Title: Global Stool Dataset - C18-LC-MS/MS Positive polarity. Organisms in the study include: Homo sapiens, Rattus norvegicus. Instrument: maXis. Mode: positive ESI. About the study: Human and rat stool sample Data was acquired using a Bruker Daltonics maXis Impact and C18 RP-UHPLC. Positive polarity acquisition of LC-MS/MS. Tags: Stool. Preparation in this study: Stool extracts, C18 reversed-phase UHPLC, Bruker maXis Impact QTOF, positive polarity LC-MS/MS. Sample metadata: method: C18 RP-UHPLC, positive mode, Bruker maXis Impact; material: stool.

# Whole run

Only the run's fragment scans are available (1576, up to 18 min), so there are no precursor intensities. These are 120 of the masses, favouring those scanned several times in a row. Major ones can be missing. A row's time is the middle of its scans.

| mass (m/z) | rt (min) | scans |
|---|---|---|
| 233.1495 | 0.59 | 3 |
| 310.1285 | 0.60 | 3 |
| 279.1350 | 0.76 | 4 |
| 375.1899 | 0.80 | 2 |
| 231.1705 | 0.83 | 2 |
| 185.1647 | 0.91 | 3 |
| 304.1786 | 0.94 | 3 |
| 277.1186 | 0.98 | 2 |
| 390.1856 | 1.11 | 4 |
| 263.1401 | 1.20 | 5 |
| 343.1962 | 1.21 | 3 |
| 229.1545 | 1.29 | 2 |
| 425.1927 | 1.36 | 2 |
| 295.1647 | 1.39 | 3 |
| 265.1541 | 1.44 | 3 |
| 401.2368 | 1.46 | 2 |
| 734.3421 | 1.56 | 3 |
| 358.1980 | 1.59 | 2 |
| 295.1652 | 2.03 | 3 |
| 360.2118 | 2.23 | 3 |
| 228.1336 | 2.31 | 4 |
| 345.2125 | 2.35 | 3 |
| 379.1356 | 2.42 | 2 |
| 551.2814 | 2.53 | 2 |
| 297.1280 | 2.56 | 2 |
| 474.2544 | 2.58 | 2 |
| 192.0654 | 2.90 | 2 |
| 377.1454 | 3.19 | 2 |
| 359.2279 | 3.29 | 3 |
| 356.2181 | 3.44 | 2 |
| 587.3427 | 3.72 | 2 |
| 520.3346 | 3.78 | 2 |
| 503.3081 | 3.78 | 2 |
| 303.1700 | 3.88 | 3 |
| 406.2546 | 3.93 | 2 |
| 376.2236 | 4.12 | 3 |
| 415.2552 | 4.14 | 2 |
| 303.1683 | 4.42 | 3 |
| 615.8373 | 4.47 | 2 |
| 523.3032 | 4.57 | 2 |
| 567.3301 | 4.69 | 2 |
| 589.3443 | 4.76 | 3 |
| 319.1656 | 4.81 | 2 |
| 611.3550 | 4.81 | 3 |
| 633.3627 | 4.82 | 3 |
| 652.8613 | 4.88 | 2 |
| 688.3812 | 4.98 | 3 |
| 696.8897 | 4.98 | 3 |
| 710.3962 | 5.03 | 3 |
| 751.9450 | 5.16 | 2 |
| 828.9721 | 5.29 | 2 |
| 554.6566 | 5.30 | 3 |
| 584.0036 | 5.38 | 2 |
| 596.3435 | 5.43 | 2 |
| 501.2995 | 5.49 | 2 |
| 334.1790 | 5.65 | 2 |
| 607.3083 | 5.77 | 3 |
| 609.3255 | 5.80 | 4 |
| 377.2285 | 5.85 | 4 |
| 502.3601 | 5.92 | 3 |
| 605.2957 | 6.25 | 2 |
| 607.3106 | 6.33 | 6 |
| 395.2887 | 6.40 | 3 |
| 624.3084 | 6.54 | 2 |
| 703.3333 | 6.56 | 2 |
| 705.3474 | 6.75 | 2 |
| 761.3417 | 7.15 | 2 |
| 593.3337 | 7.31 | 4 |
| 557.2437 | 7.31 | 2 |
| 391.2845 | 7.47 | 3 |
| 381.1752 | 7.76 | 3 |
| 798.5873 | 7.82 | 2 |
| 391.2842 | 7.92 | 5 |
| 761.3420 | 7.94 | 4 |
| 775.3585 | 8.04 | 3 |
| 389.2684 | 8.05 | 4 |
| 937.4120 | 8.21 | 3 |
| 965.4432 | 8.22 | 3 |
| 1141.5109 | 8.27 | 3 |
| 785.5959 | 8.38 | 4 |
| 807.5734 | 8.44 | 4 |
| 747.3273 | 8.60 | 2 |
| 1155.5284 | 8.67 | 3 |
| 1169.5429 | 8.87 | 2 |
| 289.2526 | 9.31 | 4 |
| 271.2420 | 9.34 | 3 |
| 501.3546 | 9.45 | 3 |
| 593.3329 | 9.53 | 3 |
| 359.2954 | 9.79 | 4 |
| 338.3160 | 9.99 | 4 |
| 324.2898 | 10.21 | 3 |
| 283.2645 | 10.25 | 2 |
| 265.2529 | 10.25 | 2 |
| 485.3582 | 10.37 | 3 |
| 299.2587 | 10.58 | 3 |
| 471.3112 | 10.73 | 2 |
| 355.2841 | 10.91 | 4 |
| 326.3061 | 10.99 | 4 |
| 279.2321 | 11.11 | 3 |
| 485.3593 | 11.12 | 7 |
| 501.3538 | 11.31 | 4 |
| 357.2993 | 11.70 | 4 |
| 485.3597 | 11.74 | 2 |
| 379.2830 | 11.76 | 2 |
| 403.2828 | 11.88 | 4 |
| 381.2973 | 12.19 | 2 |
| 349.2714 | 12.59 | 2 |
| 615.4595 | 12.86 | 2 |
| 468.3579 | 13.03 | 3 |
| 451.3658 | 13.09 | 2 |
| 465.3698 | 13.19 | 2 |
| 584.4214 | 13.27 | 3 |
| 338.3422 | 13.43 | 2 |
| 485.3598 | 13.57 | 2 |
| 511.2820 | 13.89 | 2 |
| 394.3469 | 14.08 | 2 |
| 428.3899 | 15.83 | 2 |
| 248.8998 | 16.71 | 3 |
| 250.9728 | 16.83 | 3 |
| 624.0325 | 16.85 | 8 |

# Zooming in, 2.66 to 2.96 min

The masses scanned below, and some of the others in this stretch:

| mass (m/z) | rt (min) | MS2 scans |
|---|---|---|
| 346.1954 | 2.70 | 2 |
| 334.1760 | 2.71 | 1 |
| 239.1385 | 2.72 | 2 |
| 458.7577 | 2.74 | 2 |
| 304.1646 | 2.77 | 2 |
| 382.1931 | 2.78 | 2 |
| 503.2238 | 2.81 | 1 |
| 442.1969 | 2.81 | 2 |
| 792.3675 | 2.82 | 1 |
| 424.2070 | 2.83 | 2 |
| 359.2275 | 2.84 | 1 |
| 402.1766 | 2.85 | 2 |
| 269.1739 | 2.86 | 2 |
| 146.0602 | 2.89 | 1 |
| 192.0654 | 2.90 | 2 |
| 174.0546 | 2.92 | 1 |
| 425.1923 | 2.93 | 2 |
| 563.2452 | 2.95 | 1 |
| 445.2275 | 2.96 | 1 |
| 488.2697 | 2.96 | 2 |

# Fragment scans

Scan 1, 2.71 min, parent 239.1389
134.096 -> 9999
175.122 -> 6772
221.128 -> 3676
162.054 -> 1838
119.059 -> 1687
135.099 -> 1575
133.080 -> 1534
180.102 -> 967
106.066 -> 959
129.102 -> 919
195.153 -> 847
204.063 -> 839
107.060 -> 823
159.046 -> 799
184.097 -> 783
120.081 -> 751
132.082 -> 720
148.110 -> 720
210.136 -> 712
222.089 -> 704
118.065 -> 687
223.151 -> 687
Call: Tentative composition C12H19N2O3+. Estimated probability 0.89.
Annotated peaks: 221.128 C12H17N2O2+; 184.097 C9H14NO3+; 180.102 C10H14NO2+; 175.122 C11H15N2+; 162.054 C9H8NO2+; 134.096 C9H12N+; 129.102 C6H13N2O+; 120.081 C8H10N+; 118.065 C8H8N+; 107.060 C6H7N2+; 106.066 C7H8N+

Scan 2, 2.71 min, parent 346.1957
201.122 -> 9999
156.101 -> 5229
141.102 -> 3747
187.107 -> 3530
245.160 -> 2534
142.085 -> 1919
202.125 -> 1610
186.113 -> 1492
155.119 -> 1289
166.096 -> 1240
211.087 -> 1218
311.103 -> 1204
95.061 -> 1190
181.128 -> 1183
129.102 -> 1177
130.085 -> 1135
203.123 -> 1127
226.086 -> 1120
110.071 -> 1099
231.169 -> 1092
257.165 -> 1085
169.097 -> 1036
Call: Tentative composition C15H28N3O6+. This scan alone may not settle the call. Estimated probability 0.69.
Annotated peaks: 231.169 C11H23N2O3+; 201.122 C9H17N2O3+; 187.107 C8H15N2O3+; 186.113 C9H16NO3+; 169.097 C8H13N2O2+; 166.096 C8H12N3O+; 156.101 C8H14NO2+; 142.085 C7H12NO2+; 141.102 C7H13N2O+; 130.085 C6H12NO2+; 129.102 C6H13N2O+; 110.071 C5H8N3+; 95.061 C5H7N2+
Structure candidates for C15H27N3O6 [M+H]+, most likely first: 10% Val-Asp-Ile, CCC(C)C(NC(=O)C(CC(=O)O)NC(=O)C(N)C(C)C)C(=O)O; 4% Asp-Val-Leu, CC(C)CC(NC(=O)C(NC(=O)C(N)CC(=O)O)C(C)C)C(=O)O; 3% Leu-Asp-Val, CC(C)CC(N)C(=O)NC(CC(=O)O)C(=O)NC(C(=O)O)C(C)C; 83% not listed

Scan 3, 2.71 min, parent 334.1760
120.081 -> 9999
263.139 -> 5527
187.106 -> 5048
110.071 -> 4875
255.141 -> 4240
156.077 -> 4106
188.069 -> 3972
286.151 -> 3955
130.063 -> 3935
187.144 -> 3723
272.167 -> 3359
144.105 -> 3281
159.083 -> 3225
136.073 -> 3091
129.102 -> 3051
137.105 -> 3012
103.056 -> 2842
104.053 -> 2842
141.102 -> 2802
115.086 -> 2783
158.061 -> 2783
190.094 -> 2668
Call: Tentative composition C17H24N3O4+. This spectrum alone may not be enough to confirm it.

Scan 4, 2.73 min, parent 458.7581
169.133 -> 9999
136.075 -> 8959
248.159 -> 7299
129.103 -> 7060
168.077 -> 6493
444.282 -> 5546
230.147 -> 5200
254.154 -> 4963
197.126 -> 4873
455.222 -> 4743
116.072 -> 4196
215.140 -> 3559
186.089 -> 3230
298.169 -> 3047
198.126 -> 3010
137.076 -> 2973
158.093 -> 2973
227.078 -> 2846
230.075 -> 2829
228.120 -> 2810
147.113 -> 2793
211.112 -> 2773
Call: Low-mass fragments fit 129.103 C6H13N2O+. No confident formula. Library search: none.

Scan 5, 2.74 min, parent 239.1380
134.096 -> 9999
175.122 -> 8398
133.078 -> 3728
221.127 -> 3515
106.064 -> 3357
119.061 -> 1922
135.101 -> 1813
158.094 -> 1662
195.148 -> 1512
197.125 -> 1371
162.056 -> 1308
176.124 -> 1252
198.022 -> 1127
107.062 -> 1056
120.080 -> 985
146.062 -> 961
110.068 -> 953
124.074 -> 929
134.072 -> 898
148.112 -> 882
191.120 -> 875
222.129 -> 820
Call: Tentative composition C12H19N2O3+. Estimated probability 0.57.
Annotated peaks: 221.127 C12H17N2O2+; 195.148 C11H19N2O+; 175.122 C11H15N2+; 148.112 C10H14N+; 134.096 C9H12N+; 120.080 C8H10N+; 119.061 C7H7N2+; 106.064 C7H8N+

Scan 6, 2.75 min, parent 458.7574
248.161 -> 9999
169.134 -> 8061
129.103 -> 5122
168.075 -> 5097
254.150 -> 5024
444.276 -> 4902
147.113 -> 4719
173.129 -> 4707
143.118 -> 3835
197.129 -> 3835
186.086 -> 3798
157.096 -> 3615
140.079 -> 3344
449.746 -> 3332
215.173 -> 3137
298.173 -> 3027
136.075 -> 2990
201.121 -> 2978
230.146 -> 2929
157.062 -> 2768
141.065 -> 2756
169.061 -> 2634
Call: Low-mass fragments fit 169.134 C9H17N2O+, 147.113 C6H15N2O2+, 143.118 C7H15N2O+, 141.065 C6H9N2O2+, 129.103 C6H13N2O+. No confident formula. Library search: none.

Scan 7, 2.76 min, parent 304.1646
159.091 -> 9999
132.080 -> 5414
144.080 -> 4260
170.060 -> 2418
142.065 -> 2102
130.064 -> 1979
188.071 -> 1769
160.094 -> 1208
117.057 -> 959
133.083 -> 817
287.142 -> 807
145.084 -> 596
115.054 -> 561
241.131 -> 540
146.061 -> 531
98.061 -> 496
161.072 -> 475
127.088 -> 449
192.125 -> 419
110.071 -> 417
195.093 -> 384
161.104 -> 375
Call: Likely tryptophylvaline, CC(C)C(NC(=O)C(N)Cc1c[nH]c2ccccc12)C(=O)O or a close isomer (C16H21N3O3, [M+H]+). Estimated probability 0.70. Class: Carboxylic acids and derivatives.
Annotated peaks: 188.071 C11H10NO2+; 170.060 C11H8NO+; 159.091 C10H11N2+; 144.080 C10H10N+; 142.065 C10H8N+; 132.080 C9H10N+; 130.064 C9H8N+; 115.054 C9H7+; 110.071 C5H8N3+; 98.061 C5H8NO+

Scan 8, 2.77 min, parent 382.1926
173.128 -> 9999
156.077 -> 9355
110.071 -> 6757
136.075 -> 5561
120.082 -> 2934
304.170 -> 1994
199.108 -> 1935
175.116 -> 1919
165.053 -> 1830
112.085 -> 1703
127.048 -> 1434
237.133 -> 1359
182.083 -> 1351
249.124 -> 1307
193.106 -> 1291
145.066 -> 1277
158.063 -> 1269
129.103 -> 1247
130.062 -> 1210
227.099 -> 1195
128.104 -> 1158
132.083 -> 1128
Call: Low-mass fragments fit 129.103 C6H13N2O+, 110.071 C5H8N3+. No confident formula. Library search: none.

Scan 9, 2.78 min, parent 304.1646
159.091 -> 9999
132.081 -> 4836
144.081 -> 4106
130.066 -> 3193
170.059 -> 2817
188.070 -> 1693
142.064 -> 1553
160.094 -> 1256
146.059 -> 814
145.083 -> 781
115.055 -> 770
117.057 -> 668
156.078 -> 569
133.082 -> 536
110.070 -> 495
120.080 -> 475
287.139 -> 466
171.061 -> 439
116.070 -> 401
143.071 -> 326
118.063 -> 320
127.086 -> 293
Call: Likely tryptophylvaline, CC(C)C(NC(=O)C(N)Cc1c[nH]c2ccccc12)C(=O)O or a close isomer (C16H21N3O3, [M+H]+). Estimated probability 0.71. Class: Carboxylic acids and derivatives.
Annotated peaks: 287.139 C16H19N2O3+; 188.070 C11H10NO2+; 170.059 C11H8NO+; 159.091 C10H11N2+; 146.059 C9H8NO+; 144.081 C10H10N+; 142.064 C10H8N+; 132.081 C9H10N+; 130.066 C9H8N+; 120.080 C8H10N+; 116.070 C5H10NO2+; 115.055 C9H7+; 110.070 C5H8N3+

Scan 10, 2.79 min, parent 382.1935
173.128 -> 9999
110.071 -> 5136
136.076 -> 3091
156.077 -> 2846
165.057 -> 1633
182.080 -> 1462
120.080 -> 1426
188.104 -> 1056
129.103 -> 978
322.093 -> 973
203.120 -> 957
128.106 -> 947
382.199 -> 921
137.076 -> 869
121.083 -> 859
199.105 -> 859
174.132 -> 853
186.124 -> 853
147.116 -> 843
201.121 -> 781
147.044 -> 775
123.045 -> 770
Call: Low-mass fragments fit 147.116 C11H15+, 136.076 C8H10NO+, 129.103 C6H13N2O+, 120.080 C8H10N+, 110.071 C5H8N3+. No confident formula. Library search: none.

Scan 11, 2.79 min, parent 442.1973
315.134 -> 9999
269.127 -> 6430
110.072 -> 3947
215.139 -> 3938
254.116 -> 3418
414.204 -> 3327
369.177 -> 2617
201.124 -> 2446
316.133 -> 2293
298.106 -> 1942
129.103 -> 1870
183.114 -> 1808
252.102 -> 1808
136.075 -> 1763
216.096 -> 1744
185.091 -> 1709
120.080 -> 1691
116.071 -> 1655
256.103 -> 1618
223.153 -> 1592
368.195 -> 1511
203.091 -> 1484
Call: Tentative composition C23H28N3O6+. This scan alone may not settle the call. Estimated probability 0.69.
Annotated peaks: 414.204 C22H28N3O5+; 368.195 C21H26N3O3+; 316.133 C21H18NO2+; 315.134 C17H19N2O4+; 298.106 C17H16NO4+; 269.127 C16H17N2O2+; 254.116 C16H16NO2+; 252.102 C16H14NO2+; 216.096 C8H14N3O4+; 215.139 C10H19N2O3+; 203.091 C9H15O5+; 201.124 C9H17N2O3+; 185.091 C8H13N2O3+; 136.075 C8H10NO+; 129.103 C6H13N2O+; 120.080 C8H10N+; 116.071 C5H10NO2+; 110.072 C5H8N3+

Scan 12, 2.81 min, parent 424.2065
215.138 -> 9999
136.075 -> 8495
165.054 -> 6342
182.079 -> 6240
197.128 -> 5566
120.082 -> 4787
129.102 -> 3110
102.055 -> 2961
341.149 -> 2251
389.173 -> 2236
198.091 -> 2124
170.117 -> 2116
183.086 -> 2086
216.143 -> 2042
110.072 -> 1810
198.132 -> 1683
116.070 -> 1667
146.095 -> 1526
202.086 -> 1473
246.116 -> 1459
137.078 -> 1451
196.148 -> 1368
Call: C20H30N3O7+; most likely C20H29N3O7 as [M+H]+. No structure assigned. Estimated probability 0.80.
Annotated peaks: 341.149 C19H21N2O4+; 246.116 C17H14N2+•; 215.138 C10H19N2O3+; 202.086 C12H12NO2+; 198.091 C13H12NO+; 197.128 C10H17N2O2+; 183.086 C6H15O6+; 170.117 C9H16NO2+; 165.054 C9H9O3+; 136.075 C8H10NO+; 129.102 C6H13N2O+; 116.070 C5H10NO2+; 102.055 C4H8NO2+
Structure candidates for C20H29N3O7 [M+H]+, most likely first: 32% Glu-Leu-Tyr, CC(C)CC(NC(=O)C(N)CCC(=O)O)C(=O)NC(Cc1ccc(O)cc1)C(=O)O; 13% Leu-Glu-Tyr, CC(C)CC(N)C(=O)NC(CCC(=O)O)C(=O)NC(Cc1ccc(O)cc1)C(=O)O; 8% Glu-Ile-Tyr, CCC(C)C(NC(=O)C(N)CCC(=O)O)C(=O)NC(Cc1ccc(O)cc1)C(=O)O; 5% Ile-Glu-Tyr, CCC(C)C(N)C(=O)NC(CCC(=O)O)C(=O)NC(Cc1ccc(O)cc1)C(=O)O; 42% not listed

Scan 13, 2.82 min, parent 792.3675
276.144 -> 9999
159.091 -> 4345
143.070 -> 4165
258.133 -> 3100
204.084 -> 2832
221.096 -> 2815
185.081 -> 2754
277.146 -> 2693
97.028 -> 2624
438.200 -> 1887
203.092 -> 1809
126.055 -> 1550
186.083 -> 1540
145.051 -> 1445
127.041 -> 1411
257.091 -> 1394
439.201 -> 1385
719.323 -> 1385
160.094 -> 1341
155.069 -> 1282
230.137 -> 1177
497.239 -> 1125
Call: Low-mass fragments fit 159.091 C10H11N2+, 126.055 C6H8NO2+, 97.028 C5H5O2+. No confident formula. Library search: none.

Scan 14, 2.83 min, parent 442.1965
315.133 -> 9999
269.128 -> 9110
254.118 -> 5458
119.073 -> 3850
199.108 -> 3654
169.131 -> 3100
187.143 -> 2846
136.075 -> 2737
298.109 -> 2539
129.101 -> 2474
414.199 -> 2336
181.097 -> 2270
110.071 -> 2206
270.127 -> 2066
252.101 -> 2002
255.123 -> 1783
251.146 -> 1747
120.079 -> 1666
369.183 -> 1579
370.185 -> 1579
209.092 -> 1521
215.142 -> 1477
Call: Tentative composition C23H28N3O6+. This scan alone may not settle the call. Estimated probability 0.70.
Annotated peaks: 315.133 C17H19N2O4+; 298.109 C20H14N2O+•; 270.127 C20H16N+; 269.128 C16H17N2O2+; 254.118 C16H16NO2+; 252.101 C16H14NO2+; 215.142 C15H19O+; 209.092 C10H13N2O3+; 199.108 C9H15N2O3+; 181.097 C9H13N2O2+; 136.075 C8H10NO+; 129.101 C6H13N2O+; 119.073 C8H9N+•; 110.071 C5H8N3+

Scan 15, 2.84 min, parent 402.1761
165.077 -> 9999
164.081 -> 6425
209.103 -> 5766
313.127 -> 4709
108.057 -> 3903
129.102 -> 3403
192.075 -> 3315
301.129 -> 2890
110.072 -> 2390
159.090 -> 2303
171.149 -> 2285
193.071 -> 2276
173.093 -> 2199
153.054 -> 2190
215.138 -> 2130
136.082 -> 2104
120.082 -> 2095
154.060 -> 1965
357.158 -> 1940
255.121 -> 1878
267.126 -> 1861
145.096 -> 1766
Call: Low-mass fragments fit 171.149 C9H19N2O+, 154.060 C6H8N3O2+, 129.102 C6H13N2O+, 120.082 C8H10N+. No confident formula. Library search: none.

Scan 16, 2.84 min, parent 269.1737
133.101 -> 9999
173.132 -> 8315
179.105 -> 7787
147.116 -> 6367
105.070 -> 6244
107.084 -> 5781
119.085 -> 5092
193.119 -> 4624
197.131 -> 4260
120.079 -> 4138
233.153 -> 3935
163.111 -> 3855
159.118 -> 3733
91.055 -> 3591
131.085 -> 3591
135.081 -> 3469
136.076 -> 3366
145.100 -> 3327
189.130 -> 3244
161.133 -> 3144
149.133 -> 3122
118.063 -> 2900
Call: Precursor loses 2 H2O to 233.153. Low-mass fragments fit 149.133 C11H17+, 135.081 C9H11O+, 133.101 C10H13+, 119.085 C9H11+, 105.070 C8H9+. No confident formula. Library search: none.

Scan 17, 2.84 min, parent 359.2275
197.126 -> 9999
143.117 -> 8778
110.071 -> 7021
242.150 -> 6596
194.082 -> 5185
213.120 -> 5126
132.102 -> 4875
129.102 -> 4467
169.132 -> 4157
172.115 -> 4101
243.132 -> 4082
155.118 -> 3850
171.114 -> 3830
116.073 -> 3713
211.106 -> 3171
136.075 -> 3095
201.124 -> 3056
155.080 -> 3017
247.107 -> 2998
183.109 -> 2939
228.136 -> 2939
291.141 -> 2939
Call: Tentative composition C16H31N4O5+. This scan alone may not settle the call. Estimated probability 0.52.
Annotated peaks: 242.150 C11H20N3O3+; 213.120 C5H17N4O5+; 211.106 C10H15N2O3+; 194.082 C13H10N2+•; 183.109 C4H15N4O4+; 155.118 C8H15N2O+; 143.117 C7H15N2O+; 136.075 C8H10NO+; 132.102 C6H14NO2+; 129.102 C6H13N2O+; 110.071 C5H8N3+

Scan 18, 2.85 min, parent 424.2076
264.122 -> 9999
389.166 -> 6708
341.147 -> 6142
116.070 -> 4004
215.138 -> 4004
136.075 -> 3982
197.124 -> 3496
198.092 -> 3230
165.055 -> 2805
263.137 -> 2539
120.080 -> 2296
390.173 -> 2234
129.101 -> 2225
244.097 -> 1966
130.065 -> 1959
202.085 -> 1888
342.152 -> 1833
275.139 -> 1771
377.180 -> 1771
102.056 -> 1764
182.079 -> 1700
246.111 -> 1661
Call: C20H30N3O7+; most likely C20H29N3O7 as [M+H]+. No structure assigned. This scan alone may not settle the call. Estimated probability 0.73.
Annotated peaks: 341.147 C19H21N2O4+; 275.139 C15H19N2O3+; 264.122 C14H18NO4+; 263.137 C14H19N2O3+; 246.111 C14H16NO3+; 244.097 C14H14NO3+; 215.138 C10H19N2O3+; 202.085 C12H12NO2+; 198.092 C13H12NO+; 165.055 C9H9O3+; 136.075 C8H10NO+; 130.065 C9H8N+; 129.101 C6H13N2O+; 120.080 C8H10N+; 116.070 C5H10NO2+
Structure candidates for C20H29N3O7 [M+H]+, most likely first: 25% Glu-Leu-Tyr, CC(C)CC(NC(=O)C(N)CCC(=O)O)C(=O)NC(Cc1ccc(O)cc1)C(=O)O; 10% Leu-Glu-Tyr, CC(C)CC(N)C(=O)NC(CCC(=O)O)C(=O)NC(Cc1ccc(O)cc1)C(=O)O; 5% Ile-Glu-Tyr, CCC(C)C(N)C(=O)NC(CCC(=O)O)C(=O)NC(Cc1ccc(O)cc1)C(=O)O; 4% Glu-Ile-Tyr, CCC(C)C(NC(=O)C(N)CCC(=O)O)C(=O)NC(Cc1ccc(O)cc1)C(=O)O; 56% not listed

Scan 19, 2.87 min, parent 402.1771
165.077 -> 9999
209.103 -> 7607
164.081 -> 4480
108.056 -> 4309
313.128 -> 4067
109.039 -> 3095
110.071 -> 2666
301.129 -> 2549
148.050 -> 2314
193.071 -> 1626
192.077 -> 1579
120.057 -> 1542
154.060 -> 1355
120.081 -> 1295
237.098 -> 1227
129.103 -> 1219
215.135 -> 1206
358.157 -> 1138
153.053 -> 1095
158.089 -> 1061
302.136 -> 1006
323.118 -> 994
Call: Low-mass fragments fit 154.060 C6H8N3O2+, 120.081 C8H10N+, 109.039 C5H5N2O+. Candidate ion formulas, none certain: C19H24N5O5+, score 0.18. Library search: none.

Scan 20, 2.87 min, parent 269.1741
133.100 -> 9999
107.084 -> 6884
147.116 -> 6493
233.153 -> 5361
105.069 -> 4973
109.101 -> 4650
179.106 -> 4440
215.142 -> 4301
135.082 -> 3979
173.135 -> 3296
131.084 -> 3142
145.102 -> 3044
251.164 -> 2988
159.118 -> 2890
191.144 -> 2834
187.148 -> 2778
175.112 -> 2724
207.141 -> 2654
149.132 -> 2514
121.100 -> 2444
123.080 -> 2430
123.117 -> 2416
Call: Precursor loses H2O to 251.164, 2 H2O to 233.153, 3 H2O to 215.142, C6H10O4 to 123.117. Low-mass fragments fit 149.132 C11H17+, 147.116 C11H15+, 123.117 C9H15+, 109.101 C8H13+, 105.069 C8H9+. No confident formula. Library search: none.

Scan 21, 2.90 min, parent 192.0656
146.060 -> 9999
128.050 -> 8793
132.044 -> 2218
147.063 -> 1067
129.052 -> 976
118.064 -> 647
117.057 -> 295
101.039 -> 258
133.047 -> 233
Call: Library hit: (2-oxo-2,3-dihydro-1H-indol-3-yl)acetic acid; C10H9NO3; [M+H]+; O=C(O)CC1C(O)=Nc2ccccc21. Belongs to Organoheterocyclic compounds > Indoles and derivatives.
Annotated peaks: 146.060 C9H8NO+; 132.044 C8H6NO+ (piece *C1C(O)=Nc2ccccc21); 128.050 C9H6N+; 118.064 C8H8N+; 101.039 C8H5+

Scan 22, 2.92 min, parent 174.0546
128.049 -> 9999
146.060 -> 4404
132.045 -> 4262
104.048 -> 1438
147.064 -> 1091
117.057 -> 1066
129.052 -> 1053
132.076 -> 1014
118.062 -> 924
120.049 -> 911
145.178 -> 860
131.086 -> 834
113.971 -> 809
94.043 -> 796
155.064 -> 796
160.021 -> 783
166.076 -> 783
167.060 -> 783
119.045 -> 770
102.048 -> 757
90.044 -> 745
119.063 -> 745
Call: Elutes with scan 21, and together they fit one molecule, C10H9NO3, as [M+H]+ there and [M+H-H2O]+ here. That would make the ion C10H8NO2+.
Annotated peaks: 146.060 C9H8NO+; 132.045 C8H6NO+; 128.049 C9H6N+; 117.057 C8H7N+•; 104.048 C7H6N+
Structure candidates, most likely first: 8% (2-oxo-2,3-dihydro-1H-indol-3-yl)acetic acid, O=C(O)CC1C(O)=Nc2ccccc21 as [M+H-H2O]+; 6% 1-Nitroso-2-naphthol, O=Nc1c(O)ccc2ccccc12 as [M+H]+; 4% 2-quinolinecarboxylic acid, O=C(O)c1ccc2ccccc2n1 as [M+H]+; 82% not listed

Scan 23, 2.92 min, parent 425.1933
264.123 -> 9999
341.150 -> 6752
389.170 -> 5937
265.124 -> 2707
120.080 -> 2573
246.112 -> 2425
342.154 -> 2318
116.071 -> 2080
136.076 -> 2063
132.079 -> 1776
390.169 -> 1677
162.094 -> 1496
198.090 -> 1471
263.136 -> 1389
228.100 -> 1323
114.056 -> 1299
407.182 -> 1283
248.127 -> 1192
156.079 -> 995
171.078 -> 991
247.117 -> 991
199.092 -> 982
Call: C20H29N2O8+; most likely C20H28N2O8 as [M+H]+. No structure assigned. Estimated probability 0.96.
Annotated peaks: 407.182 C20H27N2O7+; 389.170 C20H25N2O6+; 341.150 C19H21N2O4+; 264.123 C14H18NO4+; 248.127 C14H18NO3+; 246.112 C14H16NO3+; 228.100 C11H16O5+•; 199.092 C5H15N2O6+; 198.090 C13H12NO+; 136.076 C8H10NO+; 120.080 C8H10N+; 116.071 C5H10NO2+; 114.056 C5H8NO2+
Structure candidates for C20H28N2O8 [M+H]+, most likely first: 19% O=C(CNC(Cc1ccccc1)C(=O)N1CCCC1C(=O)O)C(O)C(O)C(O)CO (in silico); 4% O=C(O)C1CCCN1C(=O)C(Cc1ccccc1)NCC1(O)OC(CO)C(O)C1O (in silico); 77% not listed

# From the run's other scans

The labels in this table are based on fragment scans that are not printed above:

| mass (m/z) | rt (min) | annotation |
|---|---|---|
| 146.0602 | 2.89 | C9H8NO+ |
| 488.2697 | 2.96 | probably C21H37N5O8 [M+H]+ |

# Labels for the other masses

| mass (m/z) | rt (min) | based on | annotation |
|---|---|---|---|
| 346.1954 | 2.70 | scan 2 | tentatively C15H28N3O6+ |
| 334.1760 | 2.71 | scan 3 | tentatively C17H24N3O4+ |
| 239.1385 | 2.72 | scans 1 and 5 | tentatively C12H19N2O3+ |
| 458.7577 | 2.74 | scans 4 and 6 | not assigned |
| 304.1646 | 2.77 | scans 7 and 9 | likely tryptophylvaline or an isomer, C16H21N3O3 [M+H]+ |
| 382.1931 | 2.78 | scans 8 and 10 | not assigned |
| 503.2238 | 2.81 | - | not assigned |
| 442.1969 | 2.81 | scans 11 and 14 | tentatively C23H28N3O6+ |
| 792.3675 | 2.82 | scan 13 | not assigned |
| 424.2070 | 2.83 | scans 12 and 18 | probably C20H29N3O7 [M+H]+ |
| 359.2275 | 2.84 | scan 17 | tentatively C16H31N4O5+ |
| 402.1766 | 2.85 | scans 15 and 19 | not assigned |
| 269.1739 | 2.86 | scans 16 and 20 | not assigned |
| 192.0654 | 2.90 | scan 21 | putatively (2-oxo-2,3-dihydro-1H-indol-3-yl)acetic acid, C10H9NO3 [M+H]+ |
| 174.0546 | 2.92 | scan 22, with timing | probably [M+H-H2O]+ of the molecule that gives 192.0654 (putatively (2-oxo-2,3-dihydro-1H-indol-3-yl)acetic acid) |
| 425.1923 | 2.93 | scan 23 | probably C20H28N2O8 [M+H]+ |
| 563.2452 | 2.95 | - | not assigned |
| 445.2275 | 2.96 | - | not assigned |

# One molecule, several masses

- At 2.90 min, 2 masses probably come from one molecule, putatively (2-oxo-2,3-dihydro-1H-indol-3-yl)acetic acid (C10H9NO3): 192.0654 [M+H]+ and 174.0546 [M+H-H2O]+.